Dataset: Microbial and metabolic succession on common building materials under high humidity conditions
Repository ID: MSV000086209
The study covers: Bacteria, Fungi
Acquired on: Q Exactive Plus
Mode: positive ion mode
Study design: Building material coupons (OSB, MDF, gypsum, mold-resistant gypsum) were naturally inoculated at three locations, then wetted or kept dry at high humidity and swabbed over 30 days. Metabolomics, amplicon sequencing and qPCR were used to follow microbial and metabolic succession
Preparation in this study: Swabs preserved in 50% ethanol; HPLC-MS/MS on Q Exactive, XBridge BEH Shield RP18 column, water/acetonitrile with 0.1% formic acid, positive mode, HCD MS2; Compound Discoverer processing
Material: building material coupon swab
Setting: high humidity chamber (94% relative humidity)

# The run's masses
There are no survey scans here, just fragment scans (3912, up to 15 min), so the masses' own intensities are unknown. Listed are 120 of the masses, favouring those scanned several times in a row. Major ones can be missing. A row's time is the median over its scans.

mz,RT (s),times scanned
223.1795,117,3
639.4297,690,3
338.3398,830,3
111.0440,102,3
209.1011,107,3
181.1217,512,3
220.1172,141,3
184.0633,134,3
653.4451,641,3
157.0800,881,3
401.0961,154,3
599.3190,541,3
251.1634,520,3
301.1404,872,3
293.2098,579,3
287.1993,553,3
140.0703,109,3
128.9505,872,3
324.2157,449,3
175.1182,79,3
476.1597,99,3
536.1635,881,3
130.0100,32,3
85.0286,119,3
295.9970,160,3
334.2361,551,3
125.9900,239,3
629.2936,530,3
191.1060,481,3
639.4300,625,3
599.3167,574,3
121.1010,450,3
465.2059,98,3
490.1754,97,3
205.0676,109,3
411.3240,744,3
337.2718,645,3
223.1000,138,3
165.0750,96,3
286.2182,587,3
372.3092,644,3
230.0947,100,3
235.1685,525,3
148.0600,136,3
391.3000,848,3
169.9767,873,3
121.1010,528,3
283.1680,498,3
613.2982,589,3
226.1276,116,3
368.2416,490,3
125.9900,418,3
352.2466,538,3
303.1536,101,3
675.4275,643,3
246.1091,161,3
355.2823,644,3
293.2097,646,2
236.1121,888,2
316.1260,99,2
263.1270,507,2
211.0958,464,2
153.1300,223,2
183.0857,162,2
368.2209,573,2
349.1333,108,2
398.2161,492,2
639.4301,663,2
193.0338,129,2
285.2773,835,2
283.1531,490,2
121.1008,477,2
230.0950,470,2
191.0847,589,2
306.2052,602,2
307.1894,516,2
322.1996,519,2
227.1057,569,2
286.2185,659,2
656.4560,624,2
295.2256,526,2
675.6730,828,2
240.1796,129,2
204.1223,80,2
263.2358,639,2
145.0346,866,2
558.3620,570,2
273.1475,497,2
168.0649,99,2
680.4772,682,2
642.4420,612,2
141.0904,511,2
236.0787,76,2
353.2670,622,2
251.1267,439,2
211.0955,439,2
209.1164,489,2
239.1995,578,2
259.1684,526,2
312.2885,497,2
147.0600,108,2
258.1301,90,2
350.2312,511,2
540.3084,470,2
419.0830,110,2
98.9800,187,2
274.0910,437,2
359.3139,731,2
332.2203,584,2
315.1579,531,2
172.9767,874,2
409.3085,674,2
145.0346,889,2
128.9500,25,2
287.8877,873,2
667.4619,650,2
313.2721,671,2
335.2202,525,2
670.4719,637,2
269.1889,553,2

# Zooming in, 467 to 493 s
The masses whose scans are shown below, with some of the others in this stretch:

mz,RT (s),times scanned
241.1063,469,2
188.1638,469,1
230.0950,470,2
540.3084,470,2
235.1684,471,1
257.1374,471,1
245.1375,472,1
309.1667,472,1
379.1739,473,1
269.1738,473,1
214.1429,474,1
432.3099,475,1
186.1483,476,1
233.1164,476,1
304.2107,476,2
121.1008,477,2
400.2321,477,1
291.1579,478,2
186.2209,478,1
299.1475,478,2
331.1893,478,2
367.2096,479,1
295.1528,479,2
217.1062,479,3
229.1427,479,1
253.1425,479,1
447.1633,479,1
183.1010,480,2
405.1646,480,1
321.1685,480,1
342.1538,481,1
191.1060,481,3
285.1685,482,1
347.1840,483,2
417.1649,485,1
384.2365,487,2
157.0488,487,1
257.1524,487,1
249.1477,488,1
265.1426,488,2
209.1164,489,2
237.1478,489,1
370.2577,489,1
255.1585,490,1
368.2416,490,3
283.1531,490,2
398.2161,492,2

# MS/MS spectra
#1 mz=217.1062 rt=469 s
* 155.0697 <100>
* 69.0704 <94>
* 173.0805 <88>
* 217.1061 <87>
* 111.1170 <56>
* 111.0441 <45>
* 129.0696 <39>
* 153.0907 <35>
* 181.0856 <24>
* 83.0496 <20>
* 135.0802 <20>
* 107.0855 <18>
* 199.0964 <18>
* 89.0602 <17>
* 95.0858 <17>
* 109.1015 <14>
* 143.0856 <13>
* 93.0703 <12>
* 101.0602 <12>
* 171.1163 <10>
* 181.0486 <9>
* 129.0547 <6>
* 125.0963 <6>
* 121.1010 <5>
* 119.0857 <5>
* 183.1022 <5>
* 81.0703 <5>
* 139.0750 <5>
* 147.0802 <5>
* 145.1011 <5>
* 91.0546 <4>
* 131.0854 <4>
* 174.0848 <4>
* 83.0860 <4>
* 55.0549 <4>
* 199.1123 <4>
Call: Ion formula C10H17O5+; adduct and structure open.
Fragment ions:
  217.1061: C10H17O5+ (precursor)
  199.0964: C10H15O4+ loss of H2O
  181.0856: C10H13O3+ loss of 2 H2O
  173.0805: C8H13O4+ loss of C2H4O
  155.0697: C8H11O3+ loss of C2H6O2
  153.0907: C9H13O2+ loss of CH2O2 + H2O
  139.0750: C8H11O2+ loss of C2H6O3
  135.0802: C9H11O+
  129.0547: C6H9O3+ loss of C4H8O2
  125.0963: C8H13O+ loss of C2H4O4
  121.1010: C9H13+ loss of CH4O5
  119.0857: C9H11+
  111.1170: C8H15+
  111.0441: C6H7O2+
  109.1015: C8H13+
  107.0855: C8H11+
  101.0602: C5H9O2+
  95.0858: C7H11+
  93.0703: C7H9+
  91.0546: C7H7+
  89.0602: C4H9O2+
  83.0860: C6H11+
  83.0496: C5H7O+
  81.0703: C6H9+
  69.0704: C5H9+
  55.0549: C4H7+

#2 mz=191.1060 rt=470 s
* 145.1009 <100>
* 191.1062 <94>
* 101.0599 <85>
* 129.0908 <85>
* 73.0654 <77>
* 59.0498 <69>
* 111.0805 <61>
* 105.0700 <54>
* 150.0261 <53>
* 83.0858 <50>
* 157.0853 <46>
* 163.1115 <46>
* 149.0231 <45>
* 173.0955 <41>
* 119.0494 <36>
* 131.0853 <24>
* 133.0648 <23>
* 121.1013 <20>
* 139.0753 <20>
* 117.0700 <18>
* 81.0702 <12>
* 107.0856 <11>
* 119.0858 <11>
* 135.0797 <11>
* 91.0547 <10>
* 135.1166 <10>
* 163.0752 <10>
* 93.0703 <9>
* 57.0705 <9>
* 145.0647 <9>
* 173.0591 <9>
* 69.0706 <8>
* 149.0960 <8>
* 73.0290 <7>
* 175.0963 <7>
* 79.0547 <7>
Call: Ion formula C12H15O2+; adduct and structure open.
Fragment ions:
  191.1062: C12H15O2+ (precursor)
  173.0955: C12H13O+ loss of H2O
  163.1115: C11H15O+ loss of CO
  163.0752: C10H11O2+ loss of C2H4
  149.0960: C10H13O+ loss of C2H2O
  145.1009: C11H13+ loss of CH2O2
  145.0647: C10H9O+ loss of C2H6O
  139.0753: C8H11O2+ loss of C4H4
  135.1166: C10H15+ loss of C2O2
  135.0797: C9H11O+ loss of C3H4O
  133.0648: C9H9O+ loss of C3H6O
  131.0853: C10H11+ loss of C2H4O2
  121.1013: C9H13+ loss of C3H2O2
  119.0858: C9H11+ loss of C3H4O2
  119.0494: C8H7O+ loss of C4H8O
  117.0700: C9H9+ loss of C3H6O2
  111.0805: C7H11O+ loss of C5H4O
  107.0856: C8H11+ loss of C4H4O2
  105.0700: C8H9+ loss of C4H6O2
  101.0599: C5H9O2+ loss of C7H6
  93.0703: C7H9+ loss of C5H6O2
  91.0547: C7H7+
  83.0858: C6H11+
  81.0702: C6H9+
  79.0547: C6H7+
  73.0654: C4H9O+
  73.0290: C3H5O2+
  69.0706: C5H9+
  59.0498: C3H7O+
  57.0705: C4H9+

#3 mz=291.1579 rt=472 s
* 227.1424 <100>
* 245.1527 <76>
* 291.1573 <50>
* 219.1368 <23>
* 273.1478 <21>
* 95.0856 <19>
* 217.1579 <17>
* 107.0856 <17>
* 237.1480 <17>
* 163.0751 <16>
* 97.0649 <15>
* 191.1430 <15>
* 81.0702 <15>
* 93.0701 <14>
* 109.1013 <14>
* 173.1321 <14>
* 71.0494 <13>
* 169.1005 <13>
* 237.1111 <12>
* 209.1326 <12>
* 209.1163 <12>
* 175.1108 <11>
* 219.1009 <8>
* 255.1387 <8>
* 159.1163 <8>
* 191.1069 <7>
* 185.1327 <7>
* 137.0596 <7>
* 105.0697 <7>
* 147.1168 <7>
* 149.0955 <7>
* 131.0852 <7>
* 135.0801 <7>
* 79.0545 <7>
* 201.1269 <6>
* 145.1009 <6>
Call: Ion formula C17H23O4+; adduct and structure open.
Fragment ions:
  291.1573: C17H23O4+ (precursor)
  273.1478: C17H21O3+ loss of H2O
  255.1387: C17H19O2+ loss of 2 H2O
  245.1527: C16H21O2+ loss of CH2O2
  237.1480: C14H21O3+ loss of C3H2O
  237.1111: C13H17O4+ loss of C4H6
  227.1424: C16H19O+ loss of CH2O2 + H2O
  219.1368: C14H19O2+ loss of C3H4O2
  219.1009: C13H15O3+ loss of C4H8O
  217.1579: C15H21O+ loss of C2H2O3
  209.1326: C16H17+
  209.1163: C12H17O3+ loss of C5H6O
  201.1269: C14H17O+ loss of C3H6O3
  191.1430: C13H19O+
  191.1069: C12H15O2+
  185.1327: C14H17+
  175.1108: C12H15O+
  173.1321: C13H17+
  169.1005: C13H13+
  163.0751: C10H11O2+
  159.1163: C12H15+
  149.0955: C10H13O+
  147.1168: C11H15+
  145.1009: C11H13+
  137.0596: C8H9O2+
  135.0801: C9H11O+
  131.0852: C10H11+
  109.1013: C8H13+
  107.0856: C8H11+
  105.0697: C8H9+
  97.0649: C6H9O+
  95.0856: C7H11+
  93.0701: C7H9+
  81.0702: C6H9+
  79.0545: C6H7+
  71.0494: C4H7O+

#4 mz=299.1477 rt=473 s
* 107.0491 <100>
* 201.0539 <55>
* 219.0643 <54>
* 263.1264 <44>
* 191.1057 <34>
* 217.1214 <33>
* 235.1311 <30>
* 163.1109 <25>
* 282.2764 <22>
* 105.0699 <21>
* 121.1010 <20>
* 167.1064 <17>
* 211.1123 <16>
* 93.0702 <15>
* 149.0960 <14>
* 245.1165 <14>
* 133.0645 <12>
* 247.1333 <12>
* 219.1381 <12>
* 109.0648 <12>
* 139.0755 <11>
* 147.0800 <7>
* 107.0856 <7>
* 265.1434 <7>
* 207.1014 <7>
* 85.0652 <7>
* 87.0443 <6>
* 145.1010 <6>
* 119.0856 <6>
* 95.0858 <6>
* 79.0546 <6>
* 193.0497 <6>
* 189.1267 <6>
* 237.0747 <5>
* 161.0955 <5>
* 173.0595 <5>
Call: C15H23O6+; most likely C15H22O6 as [M+H]+. No structure assigned.
Fragment ions:
  263.1264: C15H19O4+ loss of 2 H2O
  245.1165: C15H17O3+ loss of 3 H2O
  237.0747: C12H13O5+
  219.1381: C14H19O2+ loss of CH4O4
  219.0643: C12H11O4+
  217.1214: C14H17O2+
  207.1014: C12H15O3+ loss of C3H8O3
  201.0539: C12H9O3+
  191.1057: C12H15O2+
  189.1267: C13H17O+
  167.1064: C10H15O2+
  163.1109: C11H15O+
  161.0955: C11H13O+
  149.0960: C10H13O+
  147.0800: C10H11O+
  145.1010: C11H13+
  139.0755: C8H11O2+
  133.0645: C9H9O+
  121.1010: C9H13+
  119.0856: C9H11+
  109.0648: C7H9O+
  107.0856: C8H11+
  107.0491: C7H7O+
  105.0699: C8H9+
  95.0858: C7H11+
  93.0702: C7H9+
  87.0443: C4H7O2+
  85.0652: C5H9O+
  79.0546: C6H7+

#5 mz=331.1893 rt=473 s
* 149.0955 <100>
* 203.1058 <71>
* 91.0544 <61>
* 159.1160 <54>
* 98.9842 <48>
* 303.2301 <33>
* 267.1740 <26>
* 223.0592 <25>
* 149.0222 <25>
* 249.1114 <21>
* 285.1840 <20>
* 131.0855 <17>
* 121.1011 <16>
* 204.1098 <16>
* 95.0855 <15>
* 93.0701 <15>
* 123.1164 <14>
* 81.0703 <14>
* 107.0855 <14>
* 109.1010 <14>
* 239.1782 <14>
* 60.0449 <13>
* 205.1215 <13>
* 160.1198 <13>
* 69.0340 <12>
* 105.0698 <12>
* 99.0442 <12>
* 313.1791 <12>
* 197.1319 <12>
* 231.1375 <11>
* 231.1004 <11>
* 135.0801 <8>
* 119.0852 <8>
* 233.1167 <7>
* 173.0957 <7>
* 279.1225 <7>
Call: Ion formula C20H27O4+; adduct and structure open.
Fragment ions:
  313.1791: C20H25O3+ loss of H2O
  285.1840: C19H25O2+ loss of CH2O2
  267.1740: C19H23O+ loss of CH2O2 + H2O
  249.1114: C14H17O4+ loss of C6H10
  239.1782: C18H23+ loss of C2H4O4
  233.1167: C14H17O3+ loss of C6H10O
  231.1375: C15H19O2+
  231.1004: C14H15O3+
  205.1215: C13H17O2+
  203.1058: C13H15O2+
  197.1319: C15H17+
  173.0957: C12H13O+
  159.1160: C12H15+
  149.0955: C10H13O+
  149.0222: C8H5O3+
  135.0801: C9H11O+
  131.0855: C10H11+
  123.1164: C9H15+
  121.1011: C9H13+
  119.0852: C9H11+
  109.1010: C8H13+
  107.0855: C8H11+
  105.0698: C8H9+
  99.0442: C5H7O2+
  95.0855: C7H11+
  93.0701: C7H9+
  91.0544: C7H7+
  81.0703: C6H9+
  69.0340: C4H5O+

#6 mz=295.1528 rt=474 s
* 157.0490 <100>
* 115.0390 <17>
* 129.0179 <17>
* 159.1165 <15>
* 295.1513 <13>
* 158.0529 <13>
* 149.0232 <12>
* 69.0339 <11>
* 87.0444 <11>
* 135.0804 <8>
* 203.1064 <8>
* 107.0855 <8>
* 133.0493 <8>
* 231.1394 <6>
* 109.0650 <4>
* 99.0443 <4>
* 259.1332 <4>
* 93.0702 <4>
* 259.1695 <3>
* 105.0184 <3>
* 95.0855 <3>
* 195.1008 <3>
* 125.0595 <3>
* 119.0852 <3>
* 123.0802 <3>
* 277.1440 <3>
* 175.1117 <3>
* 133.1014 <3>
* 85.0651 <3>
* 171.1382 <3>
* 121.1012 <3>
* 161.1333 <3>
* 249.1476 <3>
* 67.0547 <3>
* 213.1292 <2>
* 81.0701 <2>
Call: C16H23O5+; most likely C16H22O5 as [M+H]+. No structure assigned.
Fragment ions:
  295.1513: C16H23O5+ (precursor)
  203.1064: C13H15O2+ loss of C3H8O3
  159.1165: C12H15+
  157.0490: C7H9O4+
  149.0232: C8H5O3+
  135.0804: C9H11O+
  133.0493: C5H9O4+
  129.0179: C5H5O4+
  115.0390: C5H7O3+
  109.0650: C7H9O+
  107.0855: C8H11+
  87.0444: C4H7O2+
  69.0339: C4H5O+

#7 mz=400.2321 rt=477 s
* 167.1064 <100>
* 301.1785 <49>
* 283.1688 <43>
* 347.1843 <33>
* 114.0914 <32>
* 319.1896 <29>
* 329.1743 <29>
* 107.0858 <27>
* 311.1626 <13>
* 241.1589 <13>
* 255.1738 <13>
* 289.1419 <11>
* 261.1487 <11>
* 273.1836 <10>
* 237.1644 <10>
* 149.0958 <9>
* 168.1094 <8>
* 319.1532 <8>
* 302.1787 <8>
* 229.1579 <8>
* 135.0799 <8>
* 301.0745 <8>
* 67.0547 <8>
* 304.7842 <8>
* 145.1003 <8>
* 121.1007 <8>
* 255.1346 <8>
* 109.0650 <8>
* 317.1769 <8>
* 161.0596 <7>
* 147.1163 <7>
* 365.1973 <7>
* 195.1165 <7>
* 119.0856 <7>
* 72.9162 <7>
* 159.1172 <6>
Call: Ion formula C20H34NO7+; adduct and structure open.
Fragment ions:
  347.1843: C20H27O5+ loss of 2 H2O + NH3
  329.1743: C20H25O4+
  319.1896: C19H27O4+
  319.1532: C18H23O5+
  311.1626: C20H23O3+
  301.1785: C19H25O3+
  289.1419: C17H21O4+
  283.1688: C19H23O2+
  273.1836: C18H25O2+
  255.1738: C18H23O+
  241.1589: C17H21O+
  237.1644: C18H21+
  195.1165: C15H15+
  167.1064: C10H15O2+
  161.0596: C10H9O2+
  159.1172: C12H15+
  149.0958: C10H13O+
  147.1163: C11H15+
  145.1003: C11H13+
  135.0799: C9H11O+
  121.1007: C9H13+
  119.0856: C9H11+
  109.0650: C7H9O+
  107.0858: C8H11+
  67.0547: C5H7+

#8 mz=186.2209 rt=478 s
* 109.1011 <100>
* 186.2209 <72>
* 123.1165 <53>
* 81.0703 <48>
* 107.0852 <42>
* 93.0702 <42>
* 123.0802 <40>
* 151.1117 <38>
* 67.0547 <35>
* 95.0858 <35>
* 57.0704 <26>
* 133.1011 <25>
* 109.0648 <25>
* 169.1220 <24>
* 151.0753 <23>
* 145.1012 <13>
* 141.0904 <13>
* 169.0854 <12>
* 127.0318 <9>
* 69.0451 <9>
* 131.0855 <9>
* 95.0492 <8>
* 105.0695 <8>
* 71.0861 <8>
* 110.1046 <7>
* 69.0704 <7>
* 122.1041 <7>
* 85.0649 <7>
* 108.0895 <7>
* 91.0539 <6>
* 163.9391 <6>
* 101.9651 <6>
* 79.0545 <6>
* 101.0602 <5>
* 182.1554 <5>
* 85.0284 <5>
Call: Ion formula C12H28N+; adduct and structure open. Much of the strong signal is not assigned to this ion.

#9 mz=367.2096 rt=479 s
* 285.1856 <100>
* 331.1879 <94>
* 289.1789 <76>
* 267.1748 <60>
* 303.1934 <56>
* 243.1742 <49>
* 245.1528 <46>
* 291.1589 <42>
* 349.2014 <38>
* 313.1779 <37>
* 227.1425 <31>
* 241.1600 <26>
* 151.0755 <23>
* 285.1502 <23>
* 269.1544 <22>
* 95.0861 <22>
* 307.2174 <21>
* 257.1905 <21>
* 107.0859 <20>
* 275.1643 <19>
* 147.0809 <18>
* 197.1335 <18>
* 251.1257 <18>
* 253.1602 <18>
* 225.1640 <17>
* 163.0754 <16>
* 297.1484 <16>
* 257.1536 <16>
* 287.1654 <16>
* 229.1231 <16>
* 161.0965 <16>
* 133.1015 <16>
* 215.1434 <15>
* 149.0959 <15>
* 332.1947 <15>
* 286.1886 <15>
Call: C20H31O6+; most likely C20H30O6 as [M+H]+. No structure assigned.
Fragment ions:
  349.2014: C20H29O5+ loss of H2O
  297.1484: C19H21O3+
  291.1589: C17H23O4+ loss of C3H8O2
  289.1789: C18H25O3+ loss of C2H6O3
  285.1856: C19H25O2+
  275.1643: C17H23O3+ loss of C3H8O3
  269.1544: C18H21O2+
  267.1748: C19H23O+
  257.1905: C18H25O+
  257.1536: C17H21O2+
  245.1528: C16H21O2+
  243.1742: C17H23O+
  225.1640: C17H21+
  215.1434: C15H19O+
  163.0754: C10H11O2+
  161.0965: C11H13O+
  151.0755: C9H11O2+
  149.0959: C10H13O+
  147.0809: C10H11O+
  133.1015: C10H13+
  107.0859: C8H11+
  95.0861: C7H11+

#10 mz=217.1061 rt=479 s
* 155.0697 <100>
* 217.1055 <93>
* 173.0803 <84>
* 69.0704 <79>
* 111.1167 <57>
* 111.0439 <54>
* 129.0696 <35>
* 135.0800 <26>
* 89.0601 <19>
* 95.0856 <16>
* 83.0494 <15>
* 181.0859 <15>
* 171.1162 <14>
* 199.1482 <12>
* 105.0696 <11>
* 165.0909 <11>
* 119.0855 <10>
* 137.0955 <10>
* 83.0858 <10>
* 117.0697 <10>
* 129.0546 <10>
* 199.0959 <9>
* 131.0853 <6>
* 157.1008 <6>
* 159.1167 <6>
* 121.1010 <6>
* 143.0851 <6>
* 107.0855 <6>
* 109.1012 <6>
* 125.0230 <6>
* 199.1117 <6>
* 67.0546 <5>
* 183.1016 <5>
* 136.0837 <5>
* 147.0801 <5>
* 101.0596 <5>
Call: C10H17O5+; most likely C10H16O5 as [M+H]+. No structure assigned.
Fragment ions:
  217.1055: C10H17O5+ (precursor)
  199.0959: C10H15O4+ loss of H2O
  181.0859: C10H13O3+ loss of 2 H2O
  173.0803: C8H13O4+ loss of C2H4O
  155.0697: C8H11O3+ loss of C2H6O2
  137.0955: C9H13O+ loss of CH4O4
  135.0800: C9H11O+
  129.0546: C6H9O3+ loss of C4H8O2
  121.1010: C9H13+ loss of CH4O5
  119.0855: C9H11+
  117.0697: C9H9+
  111.1167: C8H15+
  111.0439: C6H7O2+
  109.1012: C8H13+
  107.0855: C8H11+
  105.0696: C8H9+
  101.0596: C5H9O2+
  95.0856: C7H11+
  89.0601: C4H9O2+
  83.0858: C6H11+
  83.0494: C5H7O+
  69.0704: C5H9+
  67.0546: C5H7+

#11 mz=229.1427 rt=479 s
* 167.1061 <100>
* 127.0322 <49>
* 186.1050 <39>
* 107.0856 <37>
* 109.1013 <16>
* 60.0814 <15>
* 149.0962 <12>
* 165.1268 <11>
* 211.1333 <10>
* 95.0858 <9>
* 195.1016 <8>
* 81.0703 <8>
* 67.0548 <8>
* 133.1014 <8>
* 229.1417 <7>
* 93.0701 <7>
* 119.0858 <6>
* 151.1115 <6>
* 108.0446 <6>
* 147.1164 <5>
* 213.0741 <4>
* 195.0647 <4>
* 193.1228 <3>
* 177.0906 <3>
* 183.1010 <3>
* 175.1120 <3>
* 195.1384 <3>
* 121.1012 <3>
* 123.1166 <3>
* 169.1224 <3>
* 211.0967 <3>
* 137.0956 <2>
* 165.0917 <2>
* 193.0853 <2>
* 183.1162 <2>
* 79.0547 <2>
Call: C12H21O4+; most likely C12H20O4 as [M+H]+. No structure assigned.
Fragment ions:
  229.1417: C12H21O4+ (precursor)
  211.1333: C12H19O3+ loss of H2O
  195.1016: C11H15O3+
  167.1061: C10H15O2+ loss of C2H6O2
  165.1268: C11H17O+ loss of CH2O2 + H2O
  151.1115: C10H15O+ loss of C2H6O3
  149.0962: C10H13O+
  147.1164: C11H15+
  133.1014: C10H13+
  119.0858: C9H11+
  109.1013: C8H13+
  107.0856: C8H11+
  95.0858: C7H11+
  93.0701: C7H9+
  81.0703: C6H9+
  67.0548: C5H7+

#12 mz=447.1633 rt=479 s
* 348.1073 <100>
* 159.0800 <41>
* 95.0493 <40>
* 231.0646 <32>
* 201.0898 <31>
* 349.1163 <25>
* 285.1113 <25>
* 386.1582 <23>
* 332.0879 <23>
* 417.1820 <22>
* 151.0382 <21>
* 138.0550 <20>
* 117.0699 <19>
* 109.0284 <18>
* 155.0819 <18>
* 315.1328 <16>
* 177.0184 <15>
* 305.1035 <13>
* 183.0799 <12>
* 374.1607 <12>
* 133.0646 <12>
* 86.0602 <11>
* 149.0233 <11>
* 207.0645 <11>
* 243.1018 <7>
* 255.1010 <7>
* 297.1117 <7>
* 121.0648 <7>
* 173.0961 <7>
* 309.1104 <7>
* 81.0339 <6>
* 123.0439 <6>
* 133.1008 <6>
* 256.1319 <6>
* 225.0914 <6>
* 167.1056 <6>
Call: Ion formula probably C23H27O9+.

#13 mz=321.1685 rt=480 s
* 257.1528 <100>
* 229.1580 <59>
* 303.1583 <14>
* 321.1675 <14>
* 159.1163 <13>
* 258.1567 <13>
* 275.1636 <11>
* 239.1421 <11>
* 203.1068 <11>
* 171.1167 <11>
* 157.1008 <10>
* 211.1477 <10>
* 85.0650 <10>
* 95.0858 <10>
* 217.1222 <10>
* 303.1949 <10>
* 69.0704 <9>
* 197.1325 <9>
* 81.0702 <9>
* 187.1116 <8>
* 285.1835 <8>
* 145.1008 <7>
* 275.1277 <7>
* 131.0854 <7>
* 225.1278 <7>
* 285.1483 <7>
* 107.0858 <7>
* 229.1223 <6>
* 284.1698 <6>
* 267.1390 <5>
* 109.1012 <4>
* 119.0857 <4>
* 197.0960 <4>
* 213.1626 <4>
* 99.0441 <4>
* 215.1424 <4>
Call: C18H25O5+; most likely C18H24O5 as [M+H]+. No structure assigned.
Fragment ions:
  321.1675: C18H25O5+ (precursor)
  303.1583: C18H23O4+ loss of H2O
  285.1483: C18H21O3+ loss of 2 H2O
  275.1636: C17H23O3+ loss of CH2O2
  275.1277: C16H19O4+ loss of C2H6O
  267.1390: C18H19O2+ loss of 3 H2O
  257.1528: C17H21O2+ loss of CH2O2 + H2O
  239.1421: C17H19O+
  229.1580: C16H21O+ loss of C2H4O4
  229.1223: C15H17O2+ loss of C3H8O3
  225.1278: C16H17O+
  217.1222: C14H17O2+
  211.1477: C16H19+
  203.1068: C13H15O2+
  197.1325: C15H17+
  187.1116: C13H15O+
  171.1167: C13H15+
  159.1163: C12H15+
  157.1008: C12H13+
  145.1008: C11H13+
  131.0854: C10H11+
  107.0858: C8H11+
  95.0858: C7H11+
  85.0650: C5H9O+
  81.0702: C6H9+
  69.0704: C5H9+

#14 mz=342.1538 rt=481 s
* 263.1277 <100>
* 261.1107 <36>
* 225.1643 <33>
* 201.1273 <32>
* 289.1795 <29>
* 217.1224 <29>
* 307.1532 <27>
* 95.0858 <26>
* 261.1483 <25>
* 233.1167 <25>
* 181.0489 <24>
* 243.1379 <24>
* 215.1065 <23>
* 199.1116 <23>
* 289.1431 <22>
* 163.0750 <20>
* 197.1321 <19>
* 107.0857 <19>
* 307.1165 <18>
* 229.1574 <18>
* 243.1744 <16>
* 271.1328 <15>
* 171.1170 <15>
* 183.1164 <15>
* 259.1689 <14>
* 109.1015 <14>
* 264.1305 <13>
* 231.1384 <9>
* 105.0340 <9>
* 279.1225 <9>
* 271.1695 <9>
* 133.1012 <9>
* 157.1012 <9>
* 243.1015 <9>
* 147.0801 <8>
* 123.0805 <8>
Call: Ion formula probably C16H24NO7+.
Fragment ions:
  307.1165: C16H19O6+ loss of H2O + NH3
  279.1225: C15H19O5+ loss of CH5NO2
  263.1277: C15H19O4+ loss of CH5NO3
  261.1107: C15H17O4+
  243.1015: C15H15O3+
  233.1167: C14H17O3+
  231.1384: C15H19O2+
  217.1224: C14H17O2+
  215.1065: C14H15O2+
  201.1273: C14H17O+
  199.1116: C14H15O+
  197.1321: C15H17+
  183.1164: C14H15+
  181.0489: C9H9O4+
  171.1170: C13H15+
  163.0750: C10H11O2+
  157.1012: C12H13+
  147.0801: C10H11O+
  133.1012: C10H13+
  123.0805: C8H11O+
  109.1015: C8H13+
  107.0857: C8H11+
  105.0340: C7H5O+
  95.0858: C7H11+

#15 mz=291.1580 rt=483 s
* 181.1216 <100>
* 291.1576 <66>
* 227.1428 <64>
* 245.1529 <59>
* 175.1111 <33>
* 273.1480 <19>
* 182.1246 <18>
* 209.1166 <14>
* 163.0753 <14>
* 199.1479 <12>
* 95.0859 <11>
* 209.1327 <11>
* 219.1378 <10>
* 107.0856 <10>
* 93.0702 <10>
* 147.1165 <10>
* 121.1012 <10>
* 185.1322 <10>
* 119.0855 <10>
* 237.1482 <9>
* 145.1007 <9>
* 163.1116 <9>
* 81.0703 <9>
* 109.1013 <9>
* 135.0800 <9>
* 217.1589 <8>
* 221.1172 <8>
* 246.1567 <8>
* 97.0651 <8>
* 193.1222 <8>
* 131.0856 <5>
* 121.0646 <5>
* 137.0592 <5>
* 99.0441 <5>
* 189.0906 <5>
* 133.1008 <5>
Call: Ion formula C17H23O4+; adduct and structure open.
Fragment ions:
  291.1576: C17H23O4+ (precursor)
  273.1480: C17H21O3+ loss of H2O
  245.1529: C16H21O2+ loss of CH2O2
  237.1482: C14H21O3+ loss of C3H2O
  227.1428: C16H19O+ loss of CH2O2 + H2O
  221.1172: C13H17O3+ loss of C4H6O
  219.1378: C14H19O2+ loss of C3H4O2
  217.1589: C15H21O+ loss of C2H2O3
  209.1327: C16H17+
  209.1166: C12H17O3+ loss of C5H6O
  199.1479: C15H19+ loss of C2H4O4
  193.1222: C12H17O2+ loss of C5H6O2
  189.0906: C12H13O2+
  185.1322: C14H17+
  181.1216: C11H17O2+
  175.1111: C12H15O+
  163.1116: C11H15O+
  163.0753: C10H11O2+
  147.1165: C11H15+
  145.1007: C11H13+
  137.0592: C8H9O2+
  135.0800: C9H11O+
  133.1008: C10H13+
  131.0856: C10H11+
  121.1012: C9H13+
  121.0646: C8H9O+
  119.0855: C9H11+
  109.1013: C8H13+
  107.0856: C8H11+
  99.0441: C5H7O2+
  97.0651: C6H9O+
  95.0859: C7H11+
  93.0702: C7H9+
  81.0703: C6H9+

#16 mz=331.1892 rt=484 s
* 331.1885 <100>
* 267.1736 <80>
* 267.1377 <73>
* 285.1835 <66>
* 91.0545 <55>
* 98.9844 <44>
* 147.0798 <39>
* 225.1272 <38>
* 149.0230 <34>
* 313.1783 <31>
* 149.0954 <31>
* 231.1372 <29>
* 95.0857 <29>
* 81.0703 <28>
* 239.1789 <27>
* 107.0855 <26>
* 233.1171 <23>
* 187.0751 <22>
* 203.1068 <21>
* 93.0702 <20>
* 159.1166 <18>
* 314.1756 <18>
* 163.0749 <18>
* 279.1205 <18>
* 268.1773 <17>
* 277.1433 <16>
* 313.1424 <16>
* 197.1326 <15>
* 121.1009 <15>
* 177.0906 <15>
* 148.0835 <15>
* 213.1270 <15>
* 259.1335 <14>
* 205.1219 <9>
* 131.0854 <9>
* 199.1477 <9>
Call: Ion formula C20H27O4+; adduct and structure open.
Fragment ions:
  331.1885: C20H27O4+ (precursor)
  313.1783: C20H25O3+ loss of H2O
  285.1835: C19H25O2+ loss of CH2O2
  277.1433: C16H21O4+ loss of C4H6
  267.1736: C19H23O+ loss of CH2O2 + H2O
  267.1377: C18H19O2+
  259.1335: C16H19O3+ loss of C4H8O
  239.1789: C18H23+ loss of C2H4O4
  233.1171: C14H17O3+ loss of C6H10O
  231.1372: C15H19O2+
  225.1272: C16H17O+
  213.1270: C15H17O+
  205.1219: C13H17O2+
  203.1068: C13H15O2+
  199.1477: C15H19+
  197.1326: C15H17+
  187.0751: C12H11O2+
  177.0906: C11H13O2+
  163.0749: C10H11O2+
  159.1166: C12H15+
  149.0954: C10H13O+
  149.0230: C8H5O3+
  147.0798: C10H11O+
  131.0854: C10H11+
  121.1009: C9H13+
  107.0855: C8H11+
  95.0857: C7H11+
  93.0702: C7H9+
  91.0545: C7H7+
  81.0703: C6H9+

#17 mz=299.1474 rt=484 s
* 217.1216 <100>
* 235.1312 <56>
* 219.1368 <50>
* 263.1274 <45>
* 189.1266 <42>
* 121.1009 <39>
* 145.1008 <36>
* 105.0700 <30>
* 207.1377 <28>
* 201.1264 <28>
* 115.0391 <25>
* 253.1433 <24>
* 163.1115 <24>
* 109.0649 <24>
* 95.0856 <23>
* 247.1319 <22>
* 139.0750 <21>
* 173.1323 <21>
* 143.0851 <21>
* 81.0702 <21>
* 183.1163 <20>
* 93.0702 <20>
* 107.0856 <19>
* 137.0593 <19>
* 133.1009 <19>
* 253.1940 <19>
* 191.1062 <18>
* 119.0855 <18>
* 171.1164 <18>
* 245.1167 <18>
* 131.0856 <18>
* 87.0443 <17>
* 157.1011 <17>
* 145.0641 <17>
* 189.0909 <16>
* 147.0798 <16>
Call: C15H23O6+; most likely C15H22O6 as [M+H]+. No structure assigned.
Fragment ions:
  263.1274: C15H19O4+ loss of 2 H2O
  253.1433: C14H21O4+ loss of CH2O2
  245.1167: C15H17O3+ loss of 3 H2O
  219.1368: C14H19O2+ loss of CH4O4
  217.1216: C14H17O2+
  207.1377: C13H19O2+ loss of C2H4O4
  201.1264: C14H17O+
  191.1062: C12H15O2+
  189.1266: C13H17O+
  189.0909: C12H13O2+
  183.1163: C14H15+
  173.1323: C13H17+
  171.1164: C13H15+
  163.1115: C11H15O+
  157.1011: C12H13+
  147.0798: C10H11O+
  145.1008: C11H13+
  145.0641: C10H9O+
  143.0851: C11H11+
  139.0750: C8H11O2+
  137.0593: C8H9O2+
  133.1009: C10H13+
  131.0856: C10H11+
  121.1009: C9H13+
  119.0855: C9H11+
  115.0391: C5H7O3+
  109.0649: C7H9O+
  107.0856: C8H11+
  105.0700: C8H9+
  95.0856: C7H11+
  93.0702: C7H9+
  87.0443: C4H7O2+
  81.0702: C6H9+

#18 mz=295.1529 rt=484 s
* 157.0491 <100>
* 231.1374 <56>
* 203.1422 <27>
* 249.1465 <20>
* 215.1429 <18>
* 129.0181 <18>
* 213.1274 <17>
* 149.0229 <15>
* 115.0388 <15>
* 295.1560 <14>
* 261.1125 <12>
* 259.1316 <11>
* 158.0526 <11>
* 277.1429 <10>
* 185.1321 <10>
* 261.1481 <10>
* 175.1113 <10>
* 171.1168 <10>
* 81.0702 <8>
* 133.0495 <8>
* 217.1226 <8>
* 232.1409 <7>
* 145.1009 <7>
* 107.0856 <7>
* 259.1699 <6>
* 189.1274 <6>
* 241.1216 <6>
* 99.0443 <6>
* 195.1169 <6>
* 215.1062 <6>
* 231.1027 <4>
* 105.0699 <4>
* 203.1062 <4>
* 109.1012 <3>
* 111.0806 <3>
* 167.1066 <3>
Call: C16H23O5+; most likely C16H22O5 as [M+H]+. No structure assigned.
Fragment ions:
  295.1560: C16H23O5+ (precursor)
  277.1429: C16H21O4+ loss of H2O
  261.1125: C15H17O4+
  259.1316: C16H19O3+ loss of 2 H2O
  241.1216: C16H17O2+ loss of 3 H2O
  231.1374: C15H19O2+ loss of CH2O2 + H2O
  217.1226: C14H17O2+ loss of C2H6O3
  215.1429: C15H19O+ loss of CH4O4
  215.1062: C14H15O2+
  213.1274: C15H17O+
  203.1422: C14H19O+ loss of C2H4O4
  195.1169: C15H15+
  189.1274: C13H17O+
  185.1321: C14H17+
  175.1113: C12H15O+
  171.1168: C13H15+
  157.0491: C7H9O4+
  149.0229: C8H5O3+
  145.1009: C11H13+
  133.0495: C5H9O4+
  129.0181: C5H5O4+
  115.0388: C5H7O3+
  107.0856: C8H11+
  99.0443: C5H7O2+
  81.0702: C6H9+

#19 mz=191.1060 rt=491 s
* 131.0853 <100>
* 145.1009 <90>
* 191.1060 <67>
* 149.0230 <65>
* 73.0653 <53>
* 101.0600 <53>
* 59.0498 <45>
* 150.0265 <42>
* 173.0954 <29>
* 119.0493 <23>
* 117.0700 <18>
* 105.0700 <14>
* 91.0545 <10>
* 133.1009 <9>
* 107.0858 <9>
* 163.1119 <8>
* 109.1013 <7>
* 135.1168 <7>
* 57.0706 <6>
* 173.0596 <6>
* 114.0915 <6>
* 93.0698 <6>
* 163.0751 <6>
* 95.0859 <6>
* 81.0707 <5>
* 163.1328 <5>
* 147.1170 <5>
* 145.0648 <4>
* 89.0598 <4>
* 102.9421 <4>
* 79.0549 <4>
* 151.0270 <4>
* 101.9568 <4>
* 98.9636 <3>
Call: Ion formula C12H15O2+; adduct and structure open.
Fragment ions:
  191.1060: C12H15O2+ (precursor)
  173.0954: C12H13O+ loss of H2O
  163.1119: C11H15O+ loss of CO
  163.0751: C10H11O2+ loss of C2H4
  147.1170: C11H15+ loss of CO2
  145.1009: C11H13+ loss of CH2O2
  145.0648: C10H9O+ loss of C2H6O
  135.1168: C10H15+ loss of C2O2
  133.1009: C10H13+ loss of C2H2O2
  131.0853: C10H11+ loss of C2H4O2
  119.0493: C8H7O+ loss of C4H8O
  117.0700: C9H9+ loss of C3H6O2
  109.1013: C8H13+ loss of C4H2O2
  107.0858: C8H11+ loss of C4H4O2
  105.0700: C8H9+ loss of C4H6O2
  101.0600: C5H9O2+ loss of C7H6
  95.0859: C7H11+ loss of C5H4O2
  93.0698: C7H9+ loss of C5H6O2
  91.0545: C7H7+
  81.0707: C6H9+
  73.0653: C4H9O+
  59.0498: C3H7O+
  57.0706: C4H9+

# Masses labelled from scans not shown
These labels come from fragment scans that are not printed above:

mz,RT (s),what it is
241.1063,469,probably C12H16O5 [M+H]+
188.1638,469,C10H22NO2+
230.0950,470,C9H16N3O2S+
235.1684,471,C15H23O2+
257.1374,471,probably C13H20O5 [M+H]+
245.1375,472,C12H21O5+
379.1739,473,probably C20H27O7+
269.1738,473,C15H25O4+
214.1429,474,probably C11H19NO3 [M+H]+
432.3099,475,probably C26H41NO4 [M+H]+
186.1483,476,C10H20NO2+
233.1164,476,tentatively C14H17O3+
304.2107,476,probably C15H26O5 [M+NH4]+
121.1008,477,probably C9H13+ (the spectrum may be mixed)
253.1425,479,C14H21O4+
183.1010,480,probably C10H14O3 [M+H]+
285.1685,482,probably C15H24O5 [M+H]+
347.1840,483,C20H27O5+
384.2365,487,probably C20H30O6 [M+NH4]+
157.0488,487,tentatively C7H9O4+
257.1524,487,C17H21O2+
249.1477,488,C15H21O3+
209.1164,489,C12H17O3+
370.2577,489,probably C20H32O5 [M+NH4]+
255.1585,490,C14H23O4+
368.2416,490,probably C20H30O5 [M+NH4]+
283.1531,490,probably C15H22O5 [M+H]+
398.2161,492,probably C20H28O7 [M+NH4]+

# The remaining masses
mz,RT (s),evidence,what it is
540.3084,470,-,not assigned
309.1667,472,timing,probably [M+Na]+ of the molecule that gives 304.2107 (C15H26O5)
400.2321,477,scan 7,C20H34NO7+
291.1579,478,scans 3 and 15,C17H23O4+
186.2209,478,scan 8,probably C12H28N+ (the spectrum may be mixed)
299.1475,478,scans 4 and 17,probably C15H22O6 [M+H]+
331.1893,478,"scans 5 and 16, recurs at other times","C20H27O4+ (perhaps background, or a peak's tail)"
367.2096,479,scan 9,probably C20H30O6 [M+H]+
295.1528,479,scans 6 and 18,probably C16H22O5 [M+H]+
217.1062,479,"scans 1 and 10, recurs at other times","probably C10H16O5 [M+H]+ (perhaps background, or a peak's tail)"
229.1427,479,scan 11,probably C12H20O4 [M+H]+
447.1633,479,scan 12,tentatively C23H27O9+
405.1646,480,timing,probably [M+K]+ of the molecule that gives 367.2096 (C20H30O6)
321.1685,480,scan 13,probably C18H24O5 [M+H]+
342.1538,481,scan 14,tentatively C16H24NO7+
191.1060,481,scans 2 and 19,C12H15O2+
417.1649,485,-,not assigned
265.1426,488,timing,probably [M+H-H2O]+ of the molecule that gives 283.1531 (C15H22O5)
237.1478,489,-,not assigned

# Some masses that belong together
- At 476 s, 2 masses probably come from one molecule, C15H26O5: 304.2107 [M+NH4]+ and 309.1667 [M+Na]+.
- At 479 s, 2 masses probably come from one molecule, C20H30O6: 367.2096 [M+H]+ and 405.1646 [M+K]+.
- At 490 s, 2 masses probably come from one molecule, C15H22O5: 283.1531 [M+H]+ and 265.1426 [M+H-H2O]+.